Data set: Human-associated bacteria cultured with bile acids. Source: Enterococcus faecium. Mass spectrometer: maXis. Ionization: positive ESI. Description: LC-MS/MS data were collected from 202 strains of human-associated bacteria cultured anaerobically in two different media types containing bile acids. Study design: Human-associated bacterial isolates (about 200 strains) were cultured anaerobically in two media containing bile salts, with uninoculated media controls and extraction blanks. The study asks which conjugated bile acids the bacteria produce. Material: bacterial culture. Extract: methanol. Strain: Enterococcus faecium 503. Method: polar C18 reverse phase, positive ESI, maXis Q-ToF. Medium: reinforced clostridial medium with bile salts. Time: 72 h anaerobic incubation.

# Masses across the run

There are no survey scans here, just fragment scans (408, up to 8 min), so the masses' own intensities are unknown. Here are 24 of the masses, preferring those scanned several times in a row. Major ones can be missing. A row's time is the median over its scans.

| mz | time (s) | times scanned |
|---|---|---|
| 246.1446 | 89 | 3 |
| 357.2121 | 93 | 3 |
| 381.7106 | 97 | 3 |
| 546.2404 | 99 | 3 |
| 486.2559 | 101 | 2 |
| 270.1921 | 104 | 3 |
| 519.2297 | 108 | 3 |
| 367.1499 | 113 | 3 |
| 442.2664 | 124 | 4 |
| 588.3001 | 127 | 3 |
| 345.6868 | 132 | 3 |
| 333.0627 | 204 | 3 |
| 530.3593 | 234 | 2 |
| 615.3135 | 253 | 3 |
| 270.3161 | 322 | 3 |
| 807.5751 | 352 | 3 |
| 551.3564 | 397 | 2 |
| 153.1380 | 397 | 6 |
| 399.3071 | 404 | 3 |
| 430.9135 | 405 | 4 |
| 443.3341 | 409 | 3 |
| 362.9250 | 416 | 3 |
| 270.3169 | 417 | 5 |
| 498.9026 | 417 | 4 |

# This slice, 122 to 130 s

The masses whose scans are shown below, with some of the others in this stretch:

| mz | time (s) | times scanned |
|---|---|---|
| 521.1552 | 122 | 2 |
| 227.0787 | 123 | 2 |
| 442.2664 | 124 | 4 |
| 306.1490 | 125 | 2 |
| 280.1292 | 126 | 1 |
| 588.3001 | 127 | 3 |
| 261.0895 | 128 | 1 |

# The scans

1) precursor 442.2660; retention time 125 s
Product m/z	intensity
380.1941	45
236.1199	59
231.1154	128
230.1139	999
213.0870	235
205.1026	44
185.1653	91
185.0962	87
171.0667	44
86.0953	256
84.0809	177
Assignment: C20H36N5O6+; most likely C20H35N5O6 as [M+H]+. No structure assigned.
Annotated peaks: m/z 230.1139 C9H16N3O4+ | m/z 213.0870 C9H13N2O4+ | m/z 185.1653 C10H21N2O+ | m/z 185.0962 C13H13O+ | m/z 171.0667 C9H7N4+ | m/z 84.0809 C5H10N+
Chance of each structure for C20H35N5O6 [M+H]+: 9% CC(C)CC(N)C(=O)NC(C(=O)N1CCCC1C(=O)NC(CC(N)=O)C(=O)O)C(C)C (in silico) | 6% CCC(C)C(N)C(=O)NC(C(=O)N1CCCC1C(=O)NC(CC(N)=O)C(=O)O)C(C)C (in silico) | 85% something else

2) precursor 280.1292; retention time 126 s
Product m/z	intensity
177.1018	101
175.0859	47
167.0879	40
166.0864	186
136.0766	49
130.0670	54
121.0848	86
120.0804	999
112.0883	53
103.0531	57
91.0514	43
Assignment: C13H18N3O4+; most likely C13H17N3O4 as [M+H]+. No structure assigned.
Annotated peaks: m/z 177.1018 C10H13N2O+ loss of C3H5NO3 | m/z 175.0859 C10H11N2O+ loss of C3H7NO3 | m/z 166.0864 C9H12NO2+ loss of C4H6N2O2 | m/z 136.0766 C8H10NO+ loss of C5H8N2O3 | m/z 120.0804 C8H10N+ loss of C5H8N2O4

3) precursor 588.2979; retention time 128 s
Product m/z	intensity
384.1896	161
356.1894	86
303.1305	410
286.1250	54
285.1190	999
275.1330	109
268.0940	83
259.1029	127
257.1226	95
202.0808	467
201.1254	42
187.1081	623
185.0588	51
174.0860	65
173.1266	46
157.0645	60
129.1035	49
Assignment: C24H42N7O10+; most likely C24H41N7O10 as [M+H]+. No structure assigned.
Annotated peaks: m/z 303.1305 C11H19N4O6+ | m/z 275.1330 C8H17N7O4+• | m/z 257.1226 C9H21O8+ | m/z 187.1081 C8H15N2O3+ | m/z 185.0588 C12H9O2+ | m/z 157.0645 C11H9O+

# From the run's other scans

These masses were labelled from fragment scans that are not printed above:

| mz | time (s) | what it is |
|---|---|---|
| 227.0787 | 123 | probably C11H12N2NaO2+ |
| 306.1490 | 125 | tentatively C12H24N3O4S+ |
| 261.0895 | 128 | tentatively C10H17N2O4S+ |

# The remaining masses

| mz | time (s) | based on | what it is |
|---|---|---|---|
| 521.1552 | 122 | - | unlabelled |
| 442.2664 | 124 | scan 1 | probably C20H35N5O6 [M+H]+ |
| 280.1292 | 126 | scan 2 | probably C13H17N3O4 [M+H]+ |
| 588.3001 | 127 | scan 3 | probably C24H41N7O10 [M+H]+ |